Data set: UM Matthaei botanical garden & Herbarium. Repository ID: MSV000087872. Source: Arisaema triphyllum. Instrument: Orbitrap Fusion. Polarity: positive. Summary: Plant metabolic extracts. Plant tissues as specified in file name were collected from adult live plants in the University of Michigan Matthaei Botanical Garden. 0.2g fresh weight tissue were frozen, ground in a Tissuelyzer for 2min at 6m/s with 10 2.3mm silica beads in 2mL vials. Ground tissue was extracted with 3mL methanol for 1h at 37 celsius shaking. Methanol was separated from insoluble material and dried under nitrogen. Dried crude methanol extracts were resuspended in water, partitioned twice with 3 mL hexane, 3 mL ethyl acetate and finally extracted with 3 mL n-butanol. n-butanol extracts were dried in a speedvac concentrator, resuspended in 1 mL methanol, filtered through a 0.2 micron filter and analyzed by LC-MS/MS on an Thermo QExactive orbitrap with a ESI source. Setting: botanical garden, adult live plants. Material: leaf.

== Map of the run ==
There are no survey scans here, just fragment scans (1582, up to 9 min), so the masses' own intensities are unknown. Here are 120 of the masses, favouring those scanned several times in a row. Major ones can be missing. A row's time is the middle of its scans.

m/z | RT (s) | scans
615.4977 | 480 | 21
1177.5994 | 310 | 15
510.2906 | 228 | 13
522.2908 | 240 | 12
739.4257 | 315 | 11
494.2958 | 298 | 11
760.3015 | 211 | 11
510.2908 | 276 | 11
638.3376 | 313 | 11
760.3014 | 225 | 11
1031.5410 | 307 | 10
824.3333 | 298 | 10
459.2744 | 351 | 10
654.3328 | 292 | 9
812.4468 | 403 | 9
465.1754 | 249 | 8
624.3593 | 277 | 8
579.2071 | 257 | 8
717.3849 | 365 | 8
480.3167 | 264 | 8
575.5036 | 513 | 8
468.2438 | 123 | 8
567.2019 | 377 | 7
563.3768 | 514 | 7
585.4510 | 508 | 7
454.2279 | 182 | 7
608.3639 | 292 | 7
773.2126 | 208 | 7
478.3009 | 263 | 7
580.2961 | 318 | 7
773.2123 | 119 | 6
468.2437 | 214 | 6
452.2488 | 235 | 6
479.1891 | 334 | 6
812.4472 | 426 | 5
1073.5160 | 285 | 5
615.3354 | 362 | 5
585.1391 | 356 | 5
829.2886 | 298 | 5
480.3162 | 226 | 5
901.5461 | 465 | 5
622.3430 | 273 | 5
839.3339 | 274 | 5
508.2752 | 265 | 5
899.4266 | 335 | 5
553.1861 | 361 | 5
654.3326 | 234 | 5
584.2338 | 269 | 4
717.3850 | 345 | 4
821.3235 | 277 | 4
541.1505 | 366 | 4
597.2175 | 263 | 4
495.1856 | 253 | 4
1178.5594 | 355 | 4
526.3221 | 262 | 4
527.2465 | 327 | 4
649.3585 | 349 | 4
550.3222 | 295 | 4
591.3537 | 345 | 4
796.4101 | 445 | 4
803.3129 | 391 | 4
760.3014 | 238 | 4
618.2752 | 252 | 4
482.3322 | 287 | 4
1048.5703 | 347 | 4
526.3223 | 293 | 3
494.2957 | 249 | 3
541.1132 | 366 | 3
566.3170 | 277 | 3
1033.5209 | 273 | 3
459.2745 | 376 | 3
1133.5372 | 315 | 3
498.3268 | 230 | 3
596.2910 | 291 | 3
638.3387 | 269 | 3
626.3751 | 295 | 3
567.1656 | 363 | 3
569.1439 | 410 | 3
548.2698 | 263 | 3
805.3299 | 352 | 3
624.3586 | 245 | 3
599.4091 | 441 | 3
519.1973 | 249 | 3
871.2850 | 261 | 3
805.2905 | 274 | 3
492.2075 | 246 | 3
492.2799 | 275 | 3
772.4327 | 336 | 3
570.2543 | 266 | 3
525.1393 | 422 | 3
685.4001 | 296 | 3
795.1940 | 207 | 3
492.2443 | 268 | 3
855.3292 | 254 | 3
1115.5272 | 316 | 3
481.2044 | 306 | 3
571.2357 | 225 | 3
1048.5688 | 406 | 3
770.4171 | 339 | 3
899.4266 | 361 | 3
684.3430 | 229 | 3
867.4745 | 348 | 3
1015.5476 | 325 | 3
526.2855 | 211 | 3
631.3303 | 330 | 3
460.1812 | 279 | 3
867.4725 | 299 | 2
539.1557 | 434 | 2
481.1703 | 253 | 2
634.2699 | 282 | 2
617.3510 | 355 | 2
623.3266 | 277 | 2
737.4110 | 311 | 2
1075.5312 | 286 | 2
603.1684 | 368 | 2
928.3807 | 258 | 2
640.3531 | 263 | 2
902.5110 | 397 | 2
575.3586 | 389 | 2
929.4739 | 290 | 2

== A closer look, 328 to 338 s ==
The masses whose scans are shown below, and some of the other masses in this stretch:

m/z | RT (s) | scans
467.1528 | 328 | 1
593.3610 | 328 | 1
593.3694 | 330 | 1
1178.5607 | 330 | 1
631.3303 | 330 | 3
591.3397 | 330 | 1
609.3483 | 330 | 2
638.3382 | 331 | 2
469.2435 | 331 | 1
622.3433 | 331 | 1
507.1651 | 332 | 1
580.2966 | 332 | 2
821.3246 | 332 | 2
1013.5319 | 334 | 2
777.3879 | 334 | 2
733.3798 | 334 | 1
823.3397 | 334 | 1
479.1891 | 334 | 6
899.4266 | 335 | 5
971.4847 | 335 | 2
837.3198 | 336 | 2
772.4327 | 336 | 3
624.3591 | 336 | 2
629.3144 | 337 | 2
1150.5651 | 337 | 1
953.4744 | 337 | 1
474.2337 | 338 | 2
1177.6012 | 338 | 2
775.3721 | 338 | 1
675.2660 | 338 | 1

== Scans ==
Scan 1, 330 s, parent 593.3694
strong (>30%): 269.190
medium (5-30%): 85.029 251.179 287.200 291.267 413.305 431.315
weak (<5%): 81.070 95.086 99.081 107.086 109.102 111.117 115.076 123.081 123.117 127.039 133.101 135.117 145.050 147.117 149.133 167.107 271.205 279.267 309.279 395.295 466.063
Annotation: Ion formula C33H53O9+; adduct and structure open. Confidence 1.00.
Peak formulas, by exact mass: 81.070 C6H9+; 85.029 C4H5O2+; 251.179 C19H23+; 269.190 C19H25O+; 287.200 C19H27O2+; 291.267 C20H35O+; 413.305 C27H41O3+; 431.315 C27H43O4+

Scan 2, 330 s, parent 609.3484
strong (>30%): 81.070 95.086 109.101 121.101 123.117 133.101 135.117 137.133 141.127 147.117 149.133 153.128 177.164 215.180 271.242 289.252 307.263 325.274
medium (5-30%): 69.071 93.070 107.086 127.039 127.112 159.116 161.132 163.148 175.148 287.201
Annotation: Ion C29H53O13+, likely [M+H]+ of C29H52O13; structure open. Confidence 0.90.
Peak formulas, by exact mass: 69.071 C5H9+; 81.070 C6H9+; 93.070 C7H9+; 95.086 C7H11+; 107.086 C8H11+; 109.101 C8H13+; 121.101 C9H13+; 123.117 C9H15+; 127.039 C6H7O3+; 127.112 C8H15O+; 133.101 C10H13+; 135.117 C10H15+; 137.133 C10H17+; 141.127 C9H17O+; 147.117 C11H15+; 149.133 C11H17+; 153.128 C10H17O+; 159.116 C12H15+; 161.132 C12H17+; 163.148 C12H19+; 175.148 C13H19+; 177.164 C13H21+; 215.180 C16H23+; 271.242 C20H31+; 287.201 C19H27O2+; 289.252 C20H33O+; 307.263 C20H35O2+; 325.274 C20H37O3+

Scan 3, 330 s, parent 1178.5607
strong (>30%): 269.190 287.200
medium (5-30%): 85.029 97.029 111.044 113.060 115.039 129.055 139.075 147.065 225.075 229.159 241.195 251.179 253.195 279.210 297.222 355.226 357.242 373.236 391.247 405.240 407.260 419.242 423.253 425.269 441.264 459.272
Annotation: Ion formula C56H89O26+; adduct and structure open. Confidence 0.91. Likely class: Steroids and steroid derivatives. The selected precursor is its M+1 isotope peak.

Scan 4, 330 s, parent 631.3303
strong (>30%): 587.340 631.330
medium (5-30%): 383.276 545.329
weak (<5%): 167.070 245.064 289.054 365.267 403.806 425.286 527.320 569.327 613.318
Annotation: Comes out with scan 2, and together they fit one molecule, C29H52O13, as [M+H]+ there and [M+Na]+ here. So this ion is probably C29H52NaO13+.
Peak formulas, by exact mass: 383.276 C20H40NaO5+; 545.329 C26H50NaO10+ loss of C3H2O3; 569.327 C28H50NaO10+ loss of CH2O3; 587.340 C28H52NaO11+ loss of CO2; 613.318 C29H50NaO12+ loss of H2O; 631.330 precursor

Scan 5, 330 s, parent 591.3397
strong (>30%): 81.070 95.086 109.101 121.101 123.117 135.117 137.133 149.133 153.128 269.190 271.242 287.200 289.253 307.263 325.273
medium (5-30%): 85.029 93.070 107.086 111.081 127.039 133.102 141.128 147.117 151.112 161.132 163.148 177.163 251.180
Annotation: Appears at about the same time as scan 2, and together they fit one molecule, C29H52O13, as [M+H]+ there and [M+H-H2O]+ here. Going by this scan only: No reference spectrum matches. No confident formula. By mass alone: 163.148 C12H19+, 161.132 C12H17+, 153.128 C10H17O+, 151.112 C10H15O+, 149.133 C11H17+, 147.117 C11H15+, 141.128 C9H17O+, 137.133 C10H17+, 135.117 C10H15+, 133.102 C10H13+, 127.039 C6H7O3+, 123.117 C9H15+, 121.101 C9H13+, 111.081 C7H11O+, 109.101 C8H13+, 107.086 C8H11+, 95.086 C7H11+, 93.070 C7H9+, 85.029 C4H5O2+, 81.070 C6H9+.

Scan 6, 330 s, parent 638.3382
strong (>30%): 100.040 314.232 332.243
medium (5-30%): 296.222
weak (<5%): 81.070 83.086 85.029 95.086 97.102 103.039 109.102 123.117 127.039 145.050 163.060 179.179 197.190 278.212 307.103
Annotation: Ion formula probably C29H52NO14+. Confidence 0.68.
Peak formulas, by exact mass: 100.040 C4H6NO2+; 145.050 C6H9O4+; 296.222 C17H30NO3+; 314.232 C17H32NO4+; 332.243 C17H34NO5+

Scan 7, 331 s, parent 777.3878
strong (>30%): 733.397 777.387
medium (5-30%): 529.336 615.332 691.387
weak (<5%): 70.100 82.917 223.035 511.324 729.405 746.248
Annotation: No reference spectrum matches. No confident formula. Neutral losses: CO2 to 733.397, C3H2O3 to 691.387.

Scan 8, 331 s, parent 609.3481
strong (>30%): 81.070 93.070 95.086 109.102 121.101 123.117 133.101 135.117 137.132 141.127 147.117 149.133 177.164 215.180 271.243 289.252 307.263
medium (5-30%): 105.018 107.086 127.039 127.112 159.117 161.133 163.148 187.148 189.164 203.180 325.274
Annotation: Ion C29H53O13+, likely [M+H]+ of C29H52O13; structure open. Confidence 0.89.
Peak formulas, by exact mass: 81.070 C6H9+; 93.070 C7H9+; 95.086 C7H11+; 105.018 C3H5O4+; 107.086 C8H11+; 109.102 C8H13+; 121.101 C9H13+; 123.117 C9H15+; 127.039 C6H7O3+; 127.112 C8H15O+; 133.101 C10H13+; 135.117 C10H15+; 137.132 C10H17+; 141.127 C9H17O+; 147.117 C11H15+; 149.133 C11H17+; 159.117 C12H15+; 161.133 C12H17+; 163.148 C12H19+; 177.164 C13H21+; 187.148 C14H19+; 189.164 C14H21+; 203.180 C15H23+; 215.180 C16H23+; 271.243 C20H31+; 289.252 C20H33O+; 307.263 C20H35O2+; 325.274 C20H37O3+

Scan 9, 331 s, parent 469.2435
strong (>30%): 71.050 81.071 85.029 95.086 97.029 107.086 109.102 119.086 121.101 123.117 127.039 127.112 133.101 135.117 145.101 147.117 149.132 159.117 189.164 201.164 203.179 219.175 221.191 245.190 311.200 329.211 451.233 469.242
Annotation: Ion formula probably C24H37O9+. Confidence 0.86.
Peak formulas, by exact mass: 71.050 C4H7O+; 81.071 C6H9+; 85.029 C4H5O2+; 95.086 C7H11+; 97.029 C5H5O2+; 107.086 C8H11+; 109.102 C8H13+; 119.086 C9H11+; 121.101 C9H13+; 123.117 C9H15+; 127.039 C6H7O3+; 127.112 C8H15O+; 133.101 C10H13+; 135.117 C10H15+; 145.101 C11H13+; 147.117 C11H15+; 149.132 C11H17+; 159.117 C12H15+; 189.164 C14H21+; 201.164 C15H21+; 203.179 C15H23+; 219.175 C15H23O+; 221.191 C15H25O+; 245.190 C17H25O+; 311.200 C21H27O2+; 329.211 C21H29O3+; 451.233 C24H35O8+ loss of H2O; 469.242 precursor

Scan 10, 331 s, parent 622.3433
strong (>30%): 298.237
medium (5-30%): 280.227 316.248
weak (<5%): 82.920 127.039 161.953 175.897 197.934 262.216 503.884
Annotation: Ion formula probably C29H52NO13+. Confidence 0.74.
Peak formulas, by exact mass: 280.227 C17H30NO2+; 298.237 C17H32NO3+; 316.248 C17H34NO4+

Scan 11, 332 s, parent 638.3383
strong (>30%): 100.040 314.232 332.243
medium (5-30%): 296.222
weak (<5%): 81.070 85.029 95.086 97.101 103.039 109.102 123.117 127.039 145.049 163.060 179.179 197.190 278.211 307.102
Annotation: Ion formula probably C29H52NO14+. Confidence 0.68.
Peak formulas, by exact mass: 100.040 C4H6NO2+; 127.039 C6H7O3+; 145.049 C6H9O4+; 296.222 C17H30NO3+; 314.232 C17H32NO4+; 332.243 C17H34NO5+

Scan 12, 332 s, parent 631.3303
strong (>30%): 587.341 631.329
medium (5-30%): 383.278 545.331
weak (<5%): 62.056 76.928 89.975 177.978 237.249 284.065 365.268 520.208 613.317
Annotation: Appears at about the same time as scan 2, and together they fit one molecule, C29H52O13, as [M+H]+ there and [M+Na]+ here. That would make the ion C29H52NaO13+.
Peak formulas, by exact mass: 365.268 C22H37O4+; 587.341 C28H52NaO11+ loss of CO2; 613.317 C29H50NaO12+ loss of H2O; 631.329 precursor

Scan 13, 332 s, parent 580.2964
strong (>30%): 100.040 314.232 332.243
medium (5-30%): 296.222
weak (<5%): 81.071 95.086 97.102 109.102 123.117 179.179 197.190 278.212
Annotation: Ion formula probably C26H46NO13+. Confidence 0.51.
Peak formulas, by exact mass: 296.222 C17H30NO3+; 314.232 C17H32NO4+; 332.243 C17H34NO5+

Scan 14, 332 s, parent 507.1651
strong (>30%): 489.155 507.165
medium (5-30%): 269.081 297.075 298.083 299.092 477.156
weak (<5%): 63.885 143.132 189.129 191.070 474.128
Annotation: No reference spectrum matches. Tentative formulas, best first: C28H27O9+, score 0.83; C29H23N4O5+, score 0.09. If C28H27O9+: peaks explained: 489.155 C28H25O8+, 477.156 C27H25O8+, 299.092 C17H15O5+, 297.075 C17H13O5+, 269.081 C16H13O4+, 191.070 C11H11O3+. Neutral losses: H2O to 489.155, CH2O to 477.156.

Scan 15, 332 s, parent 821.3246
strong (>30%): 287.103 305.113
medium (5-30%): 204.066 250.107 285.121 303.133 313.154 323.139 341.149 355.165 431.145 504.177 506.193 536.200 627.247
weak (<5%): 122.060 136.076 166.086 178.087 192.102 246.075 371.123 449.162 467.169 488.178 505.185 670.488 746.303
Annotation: Ion C41H49N4O14+, likely [M+H]+ of C41H48N4O14; structure open. Confidence 0.88. Likely class: Tetrapyrroles and derivatives. This scan alone may not settle the call.
Possible structures (probability): COC(=O)C1C(=O)c2c([nH]c(Cc3[nH]c(C=O)c(C)c3CCOC3OC(CO)C(O)C(O)C3O)c2C)C1c1[nH]c(C=C2NC(=O)C(C3CO3)=C2C)c(C)c1CCC(=O)O as [M+H]+ (in silico) 0.08; Ep-PxB-2, COC(=O)C1C(=O)c2c([nH]c(Cc3[nH]c(C=O)c(C)c3CCOC3OC(CO)C(O)C(O)C3O)c2C)C1c1[nH]c(C=C2NC(=O)C(C(O)CO)=C2C)c(C)c1CCC(=O)O as [M+H-H2O]+ 0.03; other 0.89
Peak formulas, by exact mass: 204.066 C11H10NO3+; 250.107 C13H16NO4+; 285.121 C13H19NO6+•; 287.103 C15H15N2O4+; 303.133 C16H19N2O4+; 305.113 C15H17N2O5+; 313.154 C18H21N2O3+; 323.139 C19H19N2O3+; 341.149 C19H21N2O4+; 355.165 C20H23N2O4+; 371.123 C19H19N2O6+; 431.145 C21H23N2O8+; 504.177 C27H26N3O7+; 506.193 C27H28N3O7+; 536.200 C25H32N2O11+•

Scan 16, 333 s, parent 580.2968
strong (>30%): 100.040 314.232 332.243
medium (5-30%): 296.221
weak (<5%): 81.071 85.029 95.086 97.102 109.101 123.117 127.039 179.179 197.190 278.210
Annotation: Ion formula probably C26H46NO13+. Confidence 0.51.
Peak formulas, by exact mass: 296.221 C17H30NO3+; 314.232 C17H32NO4+; 332.243 C17H34NO5+

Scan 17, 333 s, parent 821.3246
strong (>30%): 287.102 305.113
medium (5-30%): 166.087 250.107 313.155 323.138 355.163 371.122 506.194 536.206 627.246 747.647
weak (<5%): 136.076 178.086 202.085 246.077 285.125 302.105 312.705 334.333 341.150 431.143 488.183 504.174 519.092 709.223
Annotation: Ion C41H49N4O14+, likely [M+H]+ of C41H48N4O14; structure open. This scan alone may not settle the call. Confidence 0.85.
Possible structures (probability): COC(=O)C1C(=O)c2c([nH]c(Cc3[nH]c(C=O)c(C)c3CCOC3OC(CO)C(O)C(O)C3O)c2C)C1c1[nH]c(C=C2NC(=O)C(C3CO3)=C2C)c(C)c1CCC(=O)O as [M+H]+ (in silico) 0.08; Ep-PxB-2, COC(=O)C1C(=O)c2c([nH]c(Cc3[nH]c(C=O)c(C)c3CCOC3OC(CO)C(O)C(O)C3O)c2C)C1c1[nH]c(C=C2NC(=O)C(C(O)CO)=C2C)c(C)c1CCC(=O)O as [M+H-H2O]+ 0.03; other 0.89
Peak formulas, by exact mass: 166.087 C9H12NO2+; 250.107 C13H16NO4+; 287.102 C15H15N2O4+; 305.113 C15H17N2O5+; 313.155 C18H21N2O3+; 323.138 C19H19N2O3+; 355.163 C17H25NO7+•; 371.122 C19H19N2O6+; 536.206 C33H30NO6+

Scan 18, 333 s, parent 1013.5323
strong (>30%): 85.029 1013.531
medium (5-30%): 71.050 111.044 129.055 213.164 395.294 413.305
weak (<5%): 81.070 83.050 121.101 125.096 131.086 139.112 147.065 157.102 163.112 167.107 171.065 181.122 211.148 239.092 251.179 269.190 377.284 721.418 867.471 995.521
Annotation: Tentatively CC1CCC2(OC1)OC1CC3C4CC=C5CC(OC6OC(CO)C(O)C(O)C6OC6OC(C)C(OC7OC(C)C(OC8OC(C)C(O)C(O)C8O)C(O)C7O)C(O)C6O)CCC5(C)C4CCC3(C)C1(O)C2C or a related isomer (C51H82O21, [M+H-H2O]+). Confidence 0.52. Likely class: Steroids and steroid derivatives.
Peak formulas, by exact mass: 71.050 C4H7O+; 81.070 C6H9+; 83.050 C5H7O+; 85.029 C4H5O2+; 111.044 C6H7O2+; 121.101 C9H13+; 125.096 C8H13O+; 129.055 C6H9O3+; 131.086 C10H11+; 139.112 C9H15O+; 147.065 C6H11O4+; 157.102 C12H13+; 163.112 C11H15O+; 167.107 C10H15O2+; 171.065 C8H11O4+; 181.122 C11H17O2+; 211.148 C16H19+; 213.164 C16H21+; 239.092 C12H15O5+; 251.179 C19H23+; 269.190 C19H25O+; 377.284 C27H37O+; 395.294 C27H39O2+; 413.305 C27H41O3+; 721.418 C39H61O12+; 867.471 C45H71O16+; 995.521 C51H79O19+ loss of H2O; 1013.531 precursor

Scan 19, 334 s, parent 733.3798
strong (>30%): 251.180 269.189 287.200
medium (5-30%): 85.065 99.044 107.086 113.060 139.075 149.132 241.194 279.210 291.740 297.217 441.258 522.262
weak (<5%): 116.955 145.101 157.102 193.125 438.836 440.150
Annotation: Ion formula probably C39H57O13+. Confidence 0.54.
Peak formulas, by exact mass: 85.065 C5H9O+; 99.044 C5H7O2+; 107.086 C8H11+; 113.060 C6H9O2+; 139.075 C8H11O2+; 145.101 C11H13+; 149.132 C11H17+; 157.102 C12H13+; 251.180 C19H23+; 269.189 C19H25O+; 279.210 C21H27+; 287.200 C19H27O2+

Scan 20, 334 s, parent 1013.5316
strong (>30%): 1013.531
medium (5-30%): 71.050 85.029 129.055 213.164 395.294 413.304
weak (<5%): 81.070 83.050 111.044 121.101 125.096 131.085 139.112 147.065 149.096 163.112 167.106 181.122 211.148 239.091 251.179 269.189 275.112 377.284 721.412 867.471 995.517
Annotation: Tentatively CC1CCC2(OC1)OC1CC3C4CC=C5CC(OC6OC(CO)C(O)C(O)C6OC6OC(C)C(OC7OC(C)C(OC8OC(C)C(O)C(O)C8O)C(O)C7O)C(O)C6O)CCC5(C)C4CCC3(C)C1(O)C2C or a related isomer (C51H82O21, [M+H-H2O]+). Confidence 0.52. Likely class: Steroids and steroid derivatives.
Peak formulas, by exact mass: 71.050 C4H7O+; 81.070 C6H9+; 83.050 C5H7O+; 85.029 C4H5O2+; 111.044 C6H7O2+; 121.101 C9H13+; 125.096 C8H13O+; 129.055 C6H9O3+; 131.085 C10H11+; 139.112 C9H15O+; 147.065 C6H11O4+; 149.096 C10H13O+; 163.112 C11H15O+; 167.106 C10H15O2+; 181.122 C11H17O2+; 211.148 C16H19+; 213.164 C16H21+; 239.091 C12H15O5+; 251.179 C19H23+; 269.189 C19H25O+; 275.112 C12H19O7+; 377.284 C27H37O+; 395.294 C27H39O2+; 413.304 C27H41O3+; 867.471 C45H71O16+; 995.517 C51H79O19+ loss of H2O; 1013.531 precursor

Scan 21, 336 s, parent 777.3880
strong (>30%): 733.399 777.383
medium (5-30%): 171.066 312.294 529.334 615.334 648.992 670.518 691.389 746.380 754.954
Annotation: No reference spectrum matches. No confident formula. Neutral losses: CO2 to 733.399, C3H2O3 to 691.389, C6H10O5 to 615.334.

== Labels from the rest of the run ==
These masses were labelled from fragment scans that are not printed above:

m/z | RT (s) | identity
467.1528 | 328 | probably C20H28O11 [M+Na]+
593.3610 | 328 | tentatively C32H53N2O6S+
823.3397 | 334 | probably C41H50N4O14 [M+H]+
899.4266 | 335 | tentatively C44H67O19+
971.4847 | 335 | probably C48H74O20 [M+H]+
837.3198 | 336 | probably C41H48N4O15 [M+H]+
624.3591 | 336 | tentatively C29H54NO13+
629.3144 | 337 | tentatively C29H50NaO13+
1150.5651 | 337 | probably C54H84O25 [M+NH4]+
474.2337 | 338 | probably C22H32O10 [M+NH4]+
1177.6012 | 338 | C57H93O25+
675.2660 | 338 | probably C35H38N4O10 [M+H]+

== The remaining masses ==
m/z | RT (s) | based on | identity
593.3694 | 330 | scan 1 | C33H53O9+
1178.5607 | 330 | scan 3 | perhaps an isotope peak of C56H89O26+
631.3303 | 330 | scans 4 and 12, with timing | probably [M+Na]+ of the molecule that gives 609.3483 (C29H52O13)
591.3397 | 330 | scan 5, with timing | probably [M+H-H2O]+ of the molecule that gives 609.3483 (C29H52O13)
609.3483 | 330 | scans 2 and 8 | probably C29H52O13 [M+H]+
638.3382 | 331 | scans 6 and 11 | tentatively C29H52NO14+
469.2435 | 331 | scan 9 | tentatively C24H37O9+
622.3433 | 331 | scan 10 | tentatively C29H52NO13+
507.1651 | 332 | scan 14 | not assigned
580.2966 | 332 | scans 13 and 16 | tentatively C26H46NO13+
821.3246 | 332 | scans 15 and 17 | probably C41H48N4O14 [M+H]+
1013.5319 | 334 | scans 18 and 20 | tentatively CC1CCC2(OC1)OC1CC3C4CC=C5CC(OC6OC(CO)C(O)C(O)C6OC6OC(C)C(OC7OC(C)C(OC8OC(C)C(O)C(O)C8O)C(O)C7O)C(O)C6O)CCC5(C)C4CCC3(C)C1(O)C2C or an isomer, C51H82O21 [M+H-H2O]+
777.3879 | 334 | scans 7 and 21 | not assigned
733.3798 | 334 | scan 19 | tentatively C39H57O13+
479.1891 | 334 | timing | probably [M+Na]+ of the molecule that gives 474.2337 (C22H32O10)
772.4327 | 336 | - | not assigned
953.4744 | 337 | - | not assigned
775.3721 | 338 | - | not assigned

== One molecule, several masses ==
- At 330 s, 3 masses probably come from one molecule, C29H52O13: 609.3483 [M+H]+, 631.3303 [M+Na]+ and 591.3397 [M+H-H2O]+.
- At 338 s, 2 masses probably come from one molecule, C22H32O10: 474.2337 [M+NH4]+ and 479.1891 [M+Na]+.